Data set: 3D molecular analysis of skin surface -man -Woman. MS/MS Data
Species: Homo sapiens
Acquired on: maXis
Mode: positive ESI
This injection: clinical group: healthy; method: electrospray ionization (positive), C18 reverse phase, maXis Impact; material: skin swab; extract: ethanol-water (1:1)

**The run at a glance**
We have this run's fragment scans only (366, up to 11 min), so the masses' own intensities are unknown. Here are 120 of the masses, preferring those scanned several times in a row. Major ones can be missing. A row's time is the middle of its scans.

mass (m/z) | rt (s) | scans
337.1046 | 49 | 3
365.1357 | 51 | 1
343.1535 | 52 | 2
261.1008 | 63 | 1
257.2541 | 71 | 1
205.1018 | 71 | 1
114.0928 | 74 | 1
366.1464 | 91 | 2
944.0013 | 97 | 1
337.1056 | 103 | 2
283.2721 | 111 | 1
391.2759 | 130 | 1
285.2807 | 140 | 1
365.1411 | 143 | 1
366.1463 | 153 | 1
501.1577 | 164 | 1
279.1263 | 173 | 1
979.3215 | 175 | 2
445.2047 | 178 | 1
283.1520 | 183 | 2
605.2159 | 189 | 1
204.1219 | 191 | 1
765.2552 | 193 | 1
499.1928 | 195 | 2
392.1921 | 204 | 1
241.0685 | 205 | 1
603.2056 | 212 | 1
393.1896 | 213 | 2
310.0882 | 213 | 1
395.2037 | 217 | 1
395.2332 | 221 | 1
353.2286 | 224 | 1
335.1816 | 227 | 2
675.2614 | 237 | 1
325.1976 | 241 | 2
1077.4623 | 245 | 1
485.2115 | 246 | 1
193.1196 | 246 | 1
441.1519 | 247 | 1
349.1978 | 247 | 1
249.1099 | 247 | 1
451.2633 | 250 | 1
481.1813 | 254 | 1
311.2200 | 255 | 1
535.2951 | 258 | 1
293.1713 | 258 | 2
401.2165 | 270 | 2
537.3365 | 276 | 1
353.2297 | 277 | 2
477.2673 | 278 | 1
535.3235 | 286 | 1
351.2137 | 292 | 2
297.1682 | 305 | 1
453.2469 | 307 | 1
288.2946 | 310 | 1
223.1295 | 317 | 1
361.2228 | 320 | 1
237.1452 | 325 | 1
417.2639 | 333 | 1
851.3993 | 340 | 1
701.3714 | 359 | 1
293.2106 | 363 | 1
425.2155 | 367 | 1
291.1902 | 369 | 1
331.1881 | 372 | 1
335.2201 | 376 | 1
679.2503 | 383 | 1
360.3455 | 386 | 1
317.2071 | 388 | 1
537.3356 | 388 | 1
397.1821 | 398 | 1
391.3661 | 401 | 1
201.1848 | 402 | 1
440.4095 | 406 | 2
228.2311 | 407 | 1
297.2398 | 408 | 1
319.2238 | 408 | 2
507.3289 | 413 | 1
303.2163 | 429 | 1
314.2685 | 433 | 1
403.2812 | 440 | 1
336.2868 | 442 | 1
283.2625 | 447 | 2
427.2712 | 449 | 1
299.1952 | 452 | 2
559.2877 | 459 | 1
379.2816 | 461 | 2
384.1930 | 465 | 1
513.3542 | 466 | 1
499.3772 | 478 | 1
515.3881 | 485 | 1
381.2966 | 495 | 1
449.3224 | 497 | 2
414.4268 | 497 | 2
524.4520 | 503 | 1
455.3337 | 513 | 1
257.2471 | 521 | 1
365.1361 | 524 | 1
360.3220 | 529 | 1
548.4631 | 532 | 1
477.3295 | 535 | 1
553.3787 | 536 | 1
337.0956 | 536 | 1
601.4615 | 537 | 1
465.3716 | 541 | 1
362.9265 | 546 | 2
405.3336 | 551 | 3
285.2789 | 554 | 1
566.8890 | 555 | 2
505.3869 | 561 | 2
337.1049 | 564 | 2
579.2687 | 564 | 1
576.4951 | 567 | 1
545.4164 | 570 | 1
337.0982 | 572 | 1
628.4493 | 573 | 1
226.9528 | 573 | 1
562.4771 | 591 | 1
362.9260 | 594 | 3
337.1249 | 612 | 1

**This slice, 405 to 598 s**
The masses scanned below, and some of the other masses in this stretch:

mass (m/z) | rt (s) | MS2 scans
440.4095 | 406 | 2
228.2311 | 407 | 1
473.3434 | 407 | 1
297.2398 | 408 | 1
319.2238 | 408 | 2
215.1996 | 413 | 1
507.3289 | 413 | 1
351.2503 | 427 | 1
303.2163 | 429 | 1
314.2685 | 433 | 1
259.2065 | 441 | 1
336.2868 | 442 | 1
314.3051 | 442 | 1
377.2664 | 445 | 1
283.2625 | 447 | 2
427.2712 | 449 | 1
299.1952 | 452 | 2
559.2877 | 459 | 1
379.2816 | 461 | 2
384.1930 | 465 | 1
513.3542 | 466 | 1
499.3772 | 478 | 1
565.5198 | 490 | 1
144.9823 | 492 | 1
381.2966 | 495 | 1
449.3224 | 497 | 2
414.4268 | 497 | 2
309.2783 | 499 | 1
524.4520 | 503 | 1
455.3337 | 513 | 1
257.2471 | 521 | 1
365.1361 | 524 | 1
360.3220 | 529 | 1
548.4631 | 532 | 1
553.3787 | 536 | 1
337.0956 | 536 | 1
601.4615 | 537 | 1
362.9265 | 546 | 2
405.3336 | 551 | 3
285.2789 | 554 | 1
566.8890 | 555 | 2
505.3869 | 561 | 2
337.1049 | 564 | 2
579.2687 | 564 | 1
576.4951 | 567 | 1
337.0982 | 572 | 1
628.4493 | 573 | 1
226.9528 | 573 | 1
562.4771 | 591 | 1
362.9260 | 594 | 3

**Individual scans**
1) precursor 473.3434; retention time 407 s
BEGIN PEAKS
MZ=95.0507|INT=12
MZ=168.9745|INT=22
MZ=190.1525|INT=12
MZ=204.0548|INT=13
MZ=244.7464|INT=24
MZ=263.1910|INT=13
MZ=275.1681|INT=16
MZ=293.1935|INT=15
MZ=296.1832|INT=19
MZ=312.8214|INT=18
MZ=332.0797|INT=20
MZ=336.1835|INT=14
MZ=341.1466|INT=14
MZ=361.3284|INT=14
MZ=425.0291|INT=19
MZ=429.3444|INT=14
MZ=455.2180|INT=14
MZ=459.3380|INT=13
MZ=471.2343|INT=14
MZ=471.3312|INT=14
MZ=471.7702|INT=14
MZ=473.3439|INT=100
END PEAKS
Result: Tentative composition C24H50NaO7+. Another ion of the same compound would help confirm this. Some main peaks are unassigned, so the spectrum may be mixed.

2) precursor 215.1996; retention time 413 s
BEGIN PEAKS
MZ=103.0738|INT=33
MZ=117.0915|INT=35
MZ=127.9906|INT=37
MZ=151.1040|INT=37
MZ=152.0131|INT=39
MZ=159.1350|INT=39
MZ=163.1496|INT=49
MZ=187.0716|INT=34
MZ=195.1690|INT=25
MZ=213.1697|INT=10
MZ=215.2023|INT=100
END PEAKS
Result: Tentative composition C13H27O2+. A better scan would help confirm this.

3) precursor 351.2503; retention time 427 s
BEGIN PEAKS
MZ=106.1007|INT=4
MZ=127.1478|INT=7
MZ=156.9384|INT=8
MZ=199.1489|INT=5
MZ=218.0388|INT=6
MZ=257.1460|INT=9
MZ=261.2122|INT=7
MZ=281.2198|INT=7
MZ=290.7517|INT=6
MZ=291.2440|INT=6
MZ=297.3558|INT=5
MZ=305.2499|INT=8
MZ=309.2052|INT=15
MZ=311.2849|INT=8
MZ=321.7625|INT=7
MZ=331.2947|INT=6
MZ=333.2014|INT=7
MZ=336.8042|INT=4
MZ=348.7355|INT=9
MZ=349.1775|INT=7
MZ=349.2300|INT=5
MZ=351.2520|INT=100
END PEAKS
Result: Tentative composition C19H36NaO4+. Another ion of the same compound would help confirm this.

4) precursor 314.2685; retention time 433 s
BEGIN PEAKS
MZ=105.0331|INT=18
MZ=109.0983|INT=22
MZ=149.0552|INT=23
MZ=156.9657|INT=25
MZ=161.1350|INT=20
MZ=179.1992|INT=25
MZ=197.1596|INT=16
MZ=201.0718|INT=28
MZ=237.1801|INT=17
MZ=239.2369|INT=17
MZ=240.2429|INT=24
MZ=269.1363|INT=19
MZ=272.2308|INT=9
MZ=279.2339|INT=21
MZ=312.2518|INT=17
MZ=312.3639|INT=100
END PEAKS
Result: Tentative composition C18H36NO3+. Some main peaks are unassigned, so the spectrum may be mixed.

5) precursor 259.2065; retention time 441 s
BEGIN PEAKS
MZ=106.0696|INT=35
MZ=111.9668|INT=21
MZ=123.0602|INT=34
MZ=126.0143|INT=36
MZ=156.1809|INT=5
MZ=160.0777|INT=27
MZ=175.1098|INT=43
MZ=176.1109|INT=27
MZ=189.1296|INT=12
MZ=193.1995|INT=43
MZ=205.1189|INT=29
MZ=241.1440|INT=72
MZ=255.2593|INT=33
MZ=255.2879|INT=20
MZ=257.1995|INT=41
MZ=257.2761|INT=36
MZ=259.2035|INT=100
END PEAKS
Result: Tentative composition C18H27O+. A better scan would help confirm this. Some main peaks are unassigned, so the spectrum may be mixed.

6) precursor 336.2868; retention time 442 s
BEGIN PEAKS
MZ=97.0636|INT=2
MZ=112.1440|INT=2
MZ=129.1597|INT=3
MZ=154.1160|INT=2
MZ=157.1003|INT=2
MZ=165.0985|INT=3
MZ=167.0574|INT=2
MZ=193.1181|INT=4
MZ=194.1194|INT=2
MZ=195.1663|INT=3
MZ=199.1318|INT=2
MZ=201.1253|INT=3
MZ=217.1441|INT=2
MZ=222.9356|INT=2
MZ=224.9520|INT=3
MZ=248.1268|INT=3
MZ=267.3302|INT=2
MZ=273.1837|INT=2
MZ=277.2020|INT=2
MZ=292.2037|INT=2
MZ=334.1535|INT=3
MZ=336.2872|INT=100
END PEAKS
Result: Tentative composition C19H39NNaO2+. Another ion of the same compound would help confirm this.

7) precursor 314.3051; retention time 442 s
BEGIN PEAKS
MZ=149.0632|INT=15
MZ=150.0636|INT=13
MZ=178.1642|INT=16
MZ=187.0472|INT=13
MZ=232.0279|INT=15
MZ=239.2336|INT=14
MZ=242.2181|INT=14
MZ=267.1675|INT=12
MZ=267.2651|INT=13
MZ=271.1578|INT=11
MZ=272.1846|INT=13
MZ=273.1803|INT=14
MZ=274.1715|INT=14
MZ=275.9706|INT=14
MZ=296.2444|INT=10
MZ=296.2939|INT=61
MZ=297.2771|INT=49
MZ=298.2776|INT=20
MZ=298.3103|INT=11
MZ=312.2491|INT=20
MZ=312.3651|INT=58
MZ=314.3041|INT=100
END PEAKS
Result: Tentative composition C19H40NO2+.

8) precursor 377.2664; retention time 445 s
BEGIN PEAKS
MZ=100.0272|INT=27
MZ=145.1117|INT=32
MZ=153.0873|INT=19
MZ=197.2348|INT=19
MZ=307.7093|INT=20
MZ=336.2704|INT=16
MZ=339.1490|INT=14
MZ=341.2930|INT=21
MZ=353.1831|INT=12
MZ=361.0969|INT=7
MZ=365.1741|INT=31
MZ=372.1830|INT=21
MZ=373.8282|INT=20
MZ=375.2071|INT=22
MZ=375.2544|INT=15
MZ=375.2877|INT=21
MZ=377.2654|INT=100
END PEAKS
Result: Tentative composition C21H38NaO4+. Another ion of the same compound would help confirm this.

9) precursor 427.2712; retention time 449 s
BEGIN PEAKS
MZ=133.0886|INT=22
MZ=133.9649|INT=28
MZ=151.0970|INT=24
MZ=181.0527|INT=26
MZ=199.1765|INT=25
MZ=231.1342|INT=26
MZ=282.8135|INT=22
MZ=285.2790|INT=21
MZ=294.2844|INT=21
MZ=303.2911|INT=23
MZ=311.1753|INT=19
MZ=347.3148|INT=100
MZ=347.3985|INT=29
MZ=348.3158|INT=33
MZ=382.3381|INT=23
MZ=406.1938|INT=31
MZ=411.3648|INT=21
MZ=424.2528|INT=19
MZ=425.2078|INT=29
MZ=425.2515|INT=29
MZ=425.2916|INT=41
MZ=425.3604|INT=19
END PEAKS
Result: Likely 2-[2-(2-tetradecoxyethoxy)ethoxy]ethyl hydrogen sulfate, CCCCCCCCCCCCCCOCCOCCOCCOS(=O)(=O)O or a close isomer (C20H42O7S, [M+H]+). Some main peaks are unassigned, so the spectrum may be mixed.

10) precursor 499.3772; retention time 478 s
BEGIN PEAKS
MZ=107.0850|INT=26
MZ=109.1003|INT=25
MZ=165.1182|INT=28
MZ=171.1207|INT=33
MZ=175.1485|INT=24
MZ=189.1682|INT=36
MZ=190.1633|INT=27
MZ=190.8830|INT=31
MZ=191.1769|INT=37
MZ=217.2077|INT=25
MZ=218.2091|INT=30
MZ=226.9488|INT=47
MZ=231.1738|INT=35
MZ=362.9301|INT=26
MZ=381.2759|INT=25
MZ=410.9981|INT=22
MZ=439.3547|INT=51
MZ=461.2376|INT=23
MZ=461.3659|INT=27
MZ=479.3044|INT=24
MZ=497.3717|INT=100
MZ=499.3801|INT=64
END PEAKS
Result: Tentative composition C32H51O4+. Some main peaks are unassigned, so the spectrum may be mixed.

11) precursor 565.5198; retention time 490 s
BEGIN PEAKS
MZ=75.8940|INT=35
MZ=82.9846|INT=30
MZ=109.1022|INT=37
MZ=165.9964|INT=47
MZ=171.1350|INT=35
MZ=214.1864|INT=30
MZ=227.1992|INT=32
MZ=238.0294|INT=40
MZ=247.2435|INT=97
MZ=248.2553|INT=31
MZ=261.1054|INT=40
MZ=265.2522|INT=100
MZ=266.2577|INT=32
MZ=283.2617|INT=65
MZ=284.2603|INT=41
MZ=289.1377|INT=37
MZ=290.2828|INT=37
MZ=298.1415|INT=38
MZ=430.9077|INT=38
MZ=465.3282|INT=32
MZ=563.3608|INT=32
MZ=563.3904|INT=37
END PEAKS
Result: Tentative composition C36H69O4+. Some main peaks are unassigned, so the spectrum may be mixed.

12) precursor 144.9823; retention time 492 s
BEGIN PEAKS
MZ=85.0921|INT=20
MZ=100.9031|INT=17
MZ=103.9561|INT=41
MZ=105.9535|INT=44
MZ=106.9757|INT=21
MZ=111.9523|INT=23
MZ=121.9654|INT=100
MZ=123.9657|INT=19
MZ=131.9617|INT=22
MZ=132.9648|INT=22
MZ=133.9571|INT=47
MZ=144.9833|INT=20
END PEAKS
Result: Reads as inorganic or metal-containing ion.

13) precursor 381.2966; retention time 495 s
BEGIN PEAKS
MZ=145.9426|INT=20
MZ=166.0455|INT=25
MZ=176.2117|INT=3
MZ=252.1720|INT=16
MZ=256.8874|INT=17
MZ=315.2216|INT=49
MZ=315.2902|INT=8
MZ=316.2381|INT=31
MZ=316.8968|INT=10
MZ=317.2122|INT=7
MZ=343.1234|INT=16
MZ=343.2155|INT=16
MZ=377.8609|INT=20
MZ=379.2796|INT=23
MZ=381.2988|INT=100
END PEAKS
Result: Tentative composition C21H42NaO4+. Another ion of the same compound would help confirm this.

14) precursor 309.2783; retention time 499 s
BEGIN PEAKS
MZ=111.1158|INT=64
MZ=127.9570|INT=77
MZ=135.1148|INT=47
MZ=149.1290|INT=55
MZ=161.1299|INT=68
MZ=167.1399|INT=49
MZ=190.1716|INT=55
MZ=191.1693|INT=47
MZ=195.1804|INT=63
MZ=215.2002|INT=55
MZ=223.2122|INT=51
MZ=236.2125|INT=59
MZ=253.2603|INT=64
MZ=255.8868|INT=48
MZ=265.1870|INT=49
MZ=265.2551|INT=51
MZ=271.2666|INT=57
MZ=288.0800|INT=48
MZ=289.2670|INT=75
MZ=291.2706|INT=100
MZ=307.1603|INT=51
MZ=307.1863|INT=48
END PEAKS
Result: Tentative composition C20H37O2+. Some main peaks are unassigned, so the spectrum may be mixed.

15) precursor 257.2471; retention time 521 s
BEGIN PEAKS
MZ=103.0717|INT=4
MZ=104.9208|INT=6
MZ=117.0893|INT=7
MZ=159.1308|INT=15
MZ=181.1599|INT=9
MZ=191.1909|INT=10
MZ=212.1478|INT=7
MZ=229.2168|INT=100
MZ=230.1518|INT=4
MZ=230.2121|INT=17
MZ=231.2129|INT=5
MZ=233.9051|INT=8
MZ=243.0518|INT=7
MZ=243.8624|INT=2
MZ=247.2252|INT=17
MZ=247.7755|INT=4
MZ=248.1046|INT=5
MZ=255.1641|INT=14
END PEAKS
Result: Likely Ethyl myristate, CCCCCCCCCCCCCC(=O)OCC or a close isomer (C16H32O2, [M+H]+).
Annotated peaks:
229.2168 C14H29O2+

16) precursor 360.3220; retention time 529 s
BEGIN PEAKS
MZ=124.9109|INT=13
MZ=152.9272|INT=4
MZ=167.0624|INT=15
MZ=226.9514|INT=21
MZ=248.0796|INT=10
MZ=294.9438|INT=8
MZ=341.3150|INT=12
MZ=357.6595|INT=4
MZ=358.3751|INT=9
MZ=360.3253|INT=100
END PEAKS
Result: Tentative composition C22H43NNaO+. Another ion of the same compound would help confirm this.

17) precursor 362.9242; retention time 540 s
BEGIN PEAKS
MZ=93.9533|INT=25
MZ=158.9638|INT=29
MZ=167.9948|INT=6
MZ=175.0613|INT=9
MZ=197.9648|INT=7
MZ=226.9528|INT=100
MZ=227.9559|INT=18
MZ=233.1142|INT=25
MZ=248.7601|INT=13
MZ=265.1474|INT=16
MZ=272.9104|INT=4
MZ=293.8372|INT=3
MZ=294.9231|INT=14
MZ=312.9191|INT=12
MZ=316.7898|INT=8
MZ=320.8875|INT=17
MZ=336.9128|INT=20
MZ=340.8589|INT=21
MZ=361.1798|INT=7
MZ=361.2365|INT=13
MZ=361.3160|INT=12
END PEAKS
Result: Reads as salt cluster ion.

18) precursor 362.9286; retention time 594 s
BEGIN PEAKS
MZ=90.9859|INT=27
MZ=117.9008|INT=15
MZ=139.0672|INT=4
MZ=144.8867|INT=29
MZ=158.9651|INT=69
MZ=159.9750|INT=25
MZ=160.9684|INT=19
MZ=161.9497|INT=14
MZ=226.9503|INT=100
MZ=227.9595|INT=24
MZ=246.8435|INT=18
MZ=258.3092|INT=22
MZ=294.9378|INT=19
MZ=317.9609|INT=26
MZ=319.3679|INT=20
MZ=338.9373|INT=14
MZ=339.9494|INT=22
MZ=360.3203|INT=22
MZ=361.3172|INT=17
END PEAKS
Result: Reads as salt cluster ion.

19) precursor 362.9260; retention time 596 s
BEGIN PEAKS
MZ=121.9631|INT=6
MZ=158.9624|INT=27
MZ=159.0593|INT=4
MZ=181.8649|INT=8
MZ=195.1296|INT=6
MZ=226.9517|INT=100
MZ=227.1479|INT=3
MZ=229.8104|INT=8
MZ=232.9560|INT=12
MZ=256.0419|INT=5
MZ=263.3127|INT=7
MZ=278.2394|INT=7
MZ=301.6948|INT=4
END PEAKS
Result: Reads as salt cluster ion.

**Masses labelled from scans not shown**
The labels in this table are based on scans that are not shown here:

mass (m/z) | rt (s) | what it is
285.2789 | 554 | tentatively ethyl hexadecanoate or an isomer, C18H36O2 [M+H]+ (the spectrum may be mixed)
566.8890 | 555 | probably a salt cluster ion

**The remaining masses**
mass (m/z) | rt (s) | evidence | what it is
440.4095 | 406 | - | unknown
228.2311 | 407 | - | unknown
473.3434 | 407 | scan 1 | tentatively C24H50NaO7+ (the spectrum may be mixed)
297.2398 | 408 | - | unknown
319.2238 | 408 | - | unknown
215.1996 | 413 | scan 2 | tentatively C13H27O2+
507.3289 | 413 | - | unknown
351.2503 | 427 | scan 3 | tentatively C19H36NaO4+
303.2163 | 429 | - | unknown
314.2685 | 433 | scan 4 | tentatively C18H36NO3+ (the spectrum may be mixed)
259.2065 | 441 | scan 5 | tentatively C18H27O+ (the spectrum may be mixed)
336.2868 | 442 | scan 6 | tentatively C19H39NNaO2+
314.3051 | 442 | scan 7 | tentatively C19H40NO2+
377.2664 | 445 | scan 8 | tentatively C21H38NaO4+
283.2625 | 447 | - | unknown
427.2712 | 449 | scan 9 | likely 2-[2-(2-tetradecoxyethoxy)ethoxy]ethyl hydrogen sulfate or an isomer, C20H42O7S [M+H]+ (the spectrum may be mixed), usually a lab contaminant
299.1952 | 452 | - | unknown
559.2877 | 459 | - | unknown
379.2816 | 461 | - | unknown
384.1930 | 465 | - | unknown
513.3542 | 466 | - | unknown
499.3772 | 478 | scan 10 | tentatively C32H51O4+ (the spectrum may be mixed)
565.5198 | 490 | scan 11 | tentatively C36H69O4+ (the spectrum may be mixed)
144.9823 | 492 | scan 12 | probably an inorganic or metal-containing ion
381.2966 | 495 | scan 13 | tentatively C21H42NaO4+
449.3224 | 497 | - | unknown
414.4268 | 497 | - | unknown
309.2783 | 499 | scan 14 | tentatively C20H37O2+ (the spectrum may be mixed)
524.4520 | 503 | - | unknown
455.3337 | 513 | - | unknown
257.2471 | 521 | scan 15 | likely Ethyl myristate or an isomer, C16H32O2 [M+H]+
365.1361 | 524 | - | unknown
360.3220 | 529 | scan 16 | tentatively C22H43NNaO+
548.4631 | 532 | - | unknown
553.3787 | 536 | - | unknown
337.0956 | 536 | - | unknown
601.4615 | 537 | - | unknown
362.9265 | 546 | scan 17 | probably a salt cluster ion
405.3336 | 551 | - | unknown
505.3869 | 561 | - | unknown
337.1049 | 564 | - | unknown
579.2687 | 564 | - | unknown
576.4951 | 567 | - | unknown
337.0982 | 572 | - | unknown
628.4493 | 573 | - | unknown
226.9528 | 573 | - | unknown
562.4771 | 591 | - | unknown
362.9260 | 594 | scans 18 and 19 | probably a salt cluster ion